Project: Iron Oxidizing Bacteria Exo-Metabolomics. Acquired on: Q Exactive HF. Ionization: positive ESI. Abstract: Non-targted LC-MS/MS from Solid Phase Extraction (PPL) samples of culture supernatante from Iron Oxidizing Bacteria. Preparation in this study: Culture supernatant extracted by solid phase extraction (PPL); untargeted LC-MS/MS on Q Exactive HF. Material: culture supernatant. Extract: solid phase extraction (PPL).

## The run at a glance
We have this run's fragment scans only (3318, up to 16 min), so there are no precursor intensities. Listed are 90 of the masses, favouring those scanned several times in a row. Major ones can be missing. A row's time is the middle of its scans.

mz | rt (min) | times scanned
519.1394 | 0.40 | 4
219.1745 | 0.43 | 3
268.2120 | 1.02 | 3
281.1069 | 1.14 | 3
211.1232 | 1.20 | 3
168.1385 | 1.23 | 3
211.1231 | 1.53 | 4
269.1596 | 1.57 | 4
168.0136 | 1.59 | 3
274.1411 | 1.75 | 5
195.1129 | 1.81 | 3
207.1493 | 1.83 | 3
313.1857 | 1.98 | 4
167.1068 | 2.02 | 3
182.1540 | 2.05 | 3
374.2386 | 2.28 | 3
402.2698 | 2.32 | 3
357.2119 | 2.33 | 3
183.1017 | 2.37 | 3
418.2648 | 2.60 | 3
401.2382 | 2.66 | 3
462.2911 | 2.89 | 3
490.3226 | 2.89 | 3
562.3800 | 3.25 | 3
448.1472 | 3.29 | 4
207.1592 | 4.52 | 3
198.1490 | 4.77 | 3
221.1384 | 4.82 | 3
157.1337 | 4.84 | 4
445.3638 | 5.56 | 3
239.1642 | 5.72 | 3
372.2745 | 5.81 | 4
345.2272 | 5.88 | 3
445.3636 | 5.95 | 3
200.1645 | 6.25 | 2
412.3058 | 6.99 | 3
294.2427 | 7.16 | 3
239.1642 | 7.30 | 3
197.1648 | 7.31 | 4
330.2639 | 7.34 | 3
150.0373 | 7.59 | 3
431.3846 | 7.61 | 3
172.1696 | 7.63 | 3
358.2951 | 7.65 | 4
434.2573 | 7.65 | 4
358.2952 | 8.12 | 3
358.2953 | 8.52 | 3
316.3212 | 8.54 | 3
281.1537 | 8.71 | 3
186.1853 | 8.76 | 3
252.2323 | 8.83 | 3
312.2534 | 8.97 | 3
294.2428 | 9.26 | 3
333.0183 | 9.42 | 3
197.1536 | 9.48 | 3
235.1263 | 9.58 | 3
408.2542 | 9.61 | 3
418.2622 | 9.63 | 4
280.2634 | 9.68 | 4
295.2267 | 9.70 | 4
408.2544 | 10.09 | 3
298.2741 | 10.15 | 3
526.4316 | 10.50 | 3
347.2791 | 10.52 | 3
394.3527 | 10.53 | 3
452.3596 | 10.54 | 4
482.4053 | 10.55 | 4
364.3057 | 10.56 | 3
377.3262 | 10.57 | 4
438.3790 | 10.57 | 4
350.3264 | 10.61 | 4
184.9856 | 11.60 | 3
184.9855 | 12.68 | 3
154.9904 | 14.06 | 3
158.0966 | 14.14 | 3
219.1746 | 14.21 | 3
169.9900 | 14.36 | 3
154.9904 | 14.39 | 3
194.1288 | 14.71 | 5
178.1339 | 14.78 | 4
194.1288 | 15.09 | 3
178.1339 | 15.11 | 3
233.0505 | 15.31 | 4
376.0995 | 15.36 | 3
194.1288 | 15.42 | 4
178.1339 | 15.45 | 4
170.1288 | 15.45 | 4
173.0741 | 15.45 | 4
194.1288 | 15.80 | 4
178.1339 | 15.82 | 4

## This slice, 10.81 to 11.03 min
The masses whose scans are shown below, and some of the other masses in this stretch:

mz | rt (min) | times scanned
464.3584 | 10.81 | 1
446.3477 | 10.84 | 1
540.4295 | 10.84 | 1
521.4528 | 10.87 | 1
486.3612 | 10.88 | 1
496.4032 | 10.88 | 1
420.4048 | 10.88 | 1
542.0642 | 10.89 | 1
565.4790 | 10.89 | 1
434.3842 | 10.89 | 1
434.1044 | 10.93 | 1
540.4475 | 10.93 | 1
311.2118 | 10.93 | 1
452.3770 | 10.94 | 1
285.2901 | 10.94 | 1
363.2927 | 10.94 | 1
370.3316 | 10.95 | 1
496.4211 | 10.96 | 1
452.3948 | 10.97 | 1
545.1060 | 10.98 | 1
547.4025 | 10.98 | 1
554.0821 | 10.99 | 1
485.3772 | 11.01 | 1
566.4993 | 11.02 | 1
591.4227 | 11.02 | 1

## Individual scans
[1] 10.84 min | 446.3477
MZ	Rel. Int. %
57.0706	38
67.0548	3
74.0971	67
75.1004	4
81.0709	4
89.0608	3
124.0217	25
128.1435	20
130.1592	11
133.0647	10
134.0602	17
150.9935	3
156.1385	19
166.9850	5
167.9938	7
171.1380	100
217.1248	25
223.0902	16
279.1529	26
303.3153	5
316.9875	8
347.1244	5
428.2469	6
Ion formula probably C24H48NO6+. This ion alone may not settle the call.
Peak formulas, by exact mass: 57.0706 = C4H9+ | 74.0971 = C4H12N+ | 81.0709 = C6H9+ | 128.1435 = C8H18N+ | 130.1592 = C8H20N+ | 133.0647 = C9H9O+ | 134.0602 = C8H8NO+ | 156.1385 = C9H18NO+ | 171.1380 = C10H19O2+

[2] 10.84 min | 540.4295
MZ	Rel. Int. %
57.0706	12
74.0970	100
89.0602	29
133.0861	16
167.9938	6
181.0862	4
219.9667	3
Fragments with one fitting formula: 133.0861 C6H13O3+, 89.0602 C4H9O2+, 74.0970 C4H12N+, 57.0706 C4H9+. Commonly read as 133.0861 (polyethylene glycol unit), 89.0602 (polyethylene glycol unit), though other structures fit.

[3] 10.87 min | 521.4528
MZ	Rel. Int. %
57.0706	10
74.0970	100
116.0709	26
Tentative formulas, best first: C28H61N2O6+ 0.24. Fragments with one fitting formula: 116.0709 C5H10NO2+, 74.0970 C4H12N+.

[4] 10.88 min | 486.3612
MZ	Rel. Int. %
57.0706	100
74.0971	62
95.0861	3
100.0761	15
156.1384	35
Fragments with one fitting formula: 156.1384 C9H18NO+, 100.0761 C5H10NO+, 74.0971 C4H12N+.

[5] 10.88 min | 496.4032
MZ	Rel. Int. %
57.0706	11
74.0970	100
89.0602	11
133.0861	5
Fragments with one fitting formula: 89.0602 C4H9O2+, 74.0970 C4H12N+.

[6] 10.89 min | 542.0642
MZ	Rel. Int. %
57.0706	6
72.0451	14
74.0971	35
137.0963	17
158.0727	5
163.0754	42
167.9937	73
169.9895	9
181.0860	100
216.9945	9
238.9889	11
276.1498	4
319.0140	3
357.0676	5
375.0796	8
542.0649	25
Fragments with one fitting formula: 137.0963 C9H13O+, 74.0971 C4H12N+, 72.0451 C3H6NO+.

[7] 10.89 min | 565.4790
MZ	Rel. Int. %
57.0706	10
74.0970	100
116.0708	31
Tentative formulas, best first: C30H65N2O7+ 0.23. Fragments with one fitting formula: 116.0708 C5H10NO2+, 74.0970 C4H12N+.

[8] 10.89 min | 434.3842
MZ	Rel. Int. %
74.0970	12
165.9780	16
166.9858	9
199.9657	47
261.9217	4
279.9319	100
Ion formula probably C24H52NO5+. This ion alone may not settle the call. Much of the strong signal is not assigned to this ion.

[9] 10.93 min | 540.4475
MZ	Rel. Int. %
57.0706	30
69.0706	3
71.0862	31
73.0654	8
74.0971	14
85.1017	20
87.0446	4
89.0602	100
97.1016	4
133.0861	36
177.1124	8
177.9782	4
Likely formula C28H58O8 ([M+NH4]+, ion C28H62NO8+). Class: Organooxygen compounds.
Peak formulas, by exact mass: 57.0706 = C4H9+ | 71.0862 = C5H11+ | 73.0654 = C4H9O+ | 85.1017 = C6H13+ | 97.1016 = C7H13+
Ranked candidates for C28H58O8 [M+NH4]+: CCCCCCCCCCCCCCOCCOCCOCCOCCOCCOCCOCCO 48% | other 52%

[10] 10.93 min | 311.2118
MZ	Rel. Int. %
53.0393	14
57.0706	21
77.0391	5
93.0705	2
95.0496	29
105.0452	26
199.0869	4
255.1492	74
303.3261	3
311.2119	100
Ion formula C20H27N2O+; adduct and structure open.
Peak formulas, by exact mass: 53.0393 = C4H5+ | 57.0706 = C4H9+ | 77.0391 = C6H5+ | 95.0496 = C6H7O+ | 105.0452 = C6H5N2+ | 199.0869 = C12H11N2O+ | 255.1492 = C16H19N2O+ | 311.2119 = precursor

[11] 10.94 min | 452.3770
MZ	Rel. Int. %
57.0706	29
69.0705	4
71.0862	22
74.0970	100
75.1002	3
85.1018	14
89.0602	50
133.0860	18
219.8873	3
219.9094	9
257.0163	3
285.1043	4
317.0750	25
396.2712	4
Fragments with one fitting formula: 133.0860 C6H13O3+, 89.0602 C4H9O2+, 85.1018 C6H13+, 74.0970 C4H12N+, 71.0862 C5H11+. Commonly read as 133.0860 (polyethylene glycol unit), 89.0602 (polyethylene glycol unit), though other structures fit.

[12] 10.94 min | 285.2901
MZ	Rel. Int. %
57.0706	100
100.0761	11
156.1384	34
Likely 1,1,3,3-Tetrabutylurea, CCCCN(CCCC)C(=O)N(CCCC)CCCC (C17H36N2O, [M+H]+).
Peak formulas, by exact mass: 57.0706 = C4H9+ | 100.0761 = C5H10NO+ | 156.1384 = C9H18NO+
Ranked candidates for C17H36N2O [M+H]+: 1,1,3,3-Tetrabutylurea, CCCCN(CCCC)C(=O)N(CCCC)CCCC 71% | other 29%

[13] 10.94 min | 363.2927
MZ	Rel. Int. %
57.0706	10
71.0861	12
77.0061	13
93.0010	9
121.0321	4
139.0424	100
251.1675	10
Tentative formulas, best first: C20H43O3S+ 0.27. Fragments with one fitting formula: 71.0861 C5H11+, 57.0706 C4H9+.

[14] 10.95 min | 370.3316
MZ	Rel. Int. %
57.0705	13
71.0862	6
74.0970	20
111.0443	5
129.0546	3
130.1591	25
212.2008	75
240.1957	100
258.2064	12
Likely formula C22H43NO3 ([M+H]+, ion C22H44NO3+). Class: Fatty Acyls.
Peak formulas, by exact mass: 57.0705 = C4H9+ | 71.0862 = C5H11+ | 74.0970 = C4H12N+ | 111.0443 = C6H7O2+ | 130.1591 = C8H20N+ | 212.2008 = C13H26NO+ | 240.1957 = C14H26NO2+ | 258.2064 = C14H28NO3+

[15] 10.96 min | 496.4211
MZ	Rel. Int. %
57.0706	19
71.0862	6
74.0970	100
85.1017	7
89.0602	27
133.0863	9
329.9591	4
Ion formula C26H58NO7+; adduct and structure open.
Peak formulas, by exact mass: 57.0706 = C4H9+ | 71.0862 = C5H11+ | 85.1017 = C6H13+

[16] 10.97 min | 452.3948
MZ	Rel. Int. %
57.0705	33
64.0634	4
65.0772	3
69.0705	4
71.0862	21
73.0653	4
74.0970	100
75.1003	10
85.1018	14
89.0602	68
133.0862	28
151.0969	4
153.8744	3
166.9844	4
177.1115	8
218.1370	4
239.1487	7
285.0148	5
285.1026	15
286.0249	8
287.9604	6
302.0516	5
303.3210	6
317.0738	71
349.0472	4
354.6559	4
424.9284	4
Ion formula C24H54NO6+; adduct and structure open. This scan alone may not settle the call.
Peak formulas, by exact mass: 57.0705 = C4H9+ | 71.0862 = C5H11+ | 73.0653 = C4H9O+ | 85.1018 = C6H13+

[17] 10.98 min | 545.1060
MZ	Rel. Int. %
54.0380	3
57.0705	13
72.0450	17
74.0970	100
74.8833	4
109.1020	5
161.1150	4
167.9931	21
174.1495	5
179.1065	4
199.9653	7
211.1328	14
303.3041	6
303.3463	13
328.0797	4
Fragments with one fitting formula: 174.1495 C9H20NO2+, 74.0970 C4H12N+, 72.0450 C3H6NO+, 57.0705 C4H9+.

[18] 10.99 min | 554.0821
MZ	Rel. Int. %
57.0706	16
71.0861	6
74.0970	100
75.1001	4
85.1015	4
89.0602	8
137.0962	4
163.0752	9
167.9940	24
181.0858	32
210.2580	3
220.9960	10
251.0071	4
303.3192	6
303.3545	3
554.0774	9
Fragments with one fitting formula: 89.0602 C4H9O2+, 74.0970 C4H12N+, 71.0861 C5H11+.

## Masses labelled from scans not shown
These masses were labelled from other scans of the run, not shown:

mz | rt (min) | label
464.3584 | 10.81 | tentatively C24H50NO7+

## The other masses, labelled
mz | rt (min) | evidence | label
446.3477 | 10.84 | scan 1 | tentatively C24H48NO6+
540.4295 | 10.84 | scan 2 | unlabelled
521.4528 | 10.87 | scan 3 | unlabelled
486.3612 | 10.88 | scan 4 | unlabelled
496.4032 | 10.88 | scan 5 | unlabelled
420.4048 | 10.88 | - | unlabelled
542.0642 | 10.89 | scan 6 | unlabelled
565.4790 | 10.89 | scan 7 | unlabelled
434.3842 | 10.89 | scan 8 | tentatively C24H52NO5+ (the spectrum may be mixed)
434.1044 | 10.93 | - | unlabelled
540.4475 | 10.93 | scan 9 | probably C28H58O8 [M+NH4]+
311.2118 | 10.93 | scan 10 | C20H27N2O+
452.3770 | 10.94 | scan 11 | unlabelled
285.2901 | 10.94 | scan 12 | likely 1,1,3,3-Tetrabutylurea, C17H36N2O [M+H]+, usually a lab contaminant
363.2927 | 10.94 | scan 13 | unlabelled
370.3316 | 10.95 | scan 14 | probably C22H43NO3 [M+H]+
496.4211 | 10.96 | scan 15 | C26H58NO7+
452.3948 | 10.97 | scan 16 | probably C24H54NO6+
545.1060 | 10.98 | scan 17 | unlabelled
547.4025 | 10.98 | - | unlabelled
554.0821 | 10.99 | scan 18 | unlabelled
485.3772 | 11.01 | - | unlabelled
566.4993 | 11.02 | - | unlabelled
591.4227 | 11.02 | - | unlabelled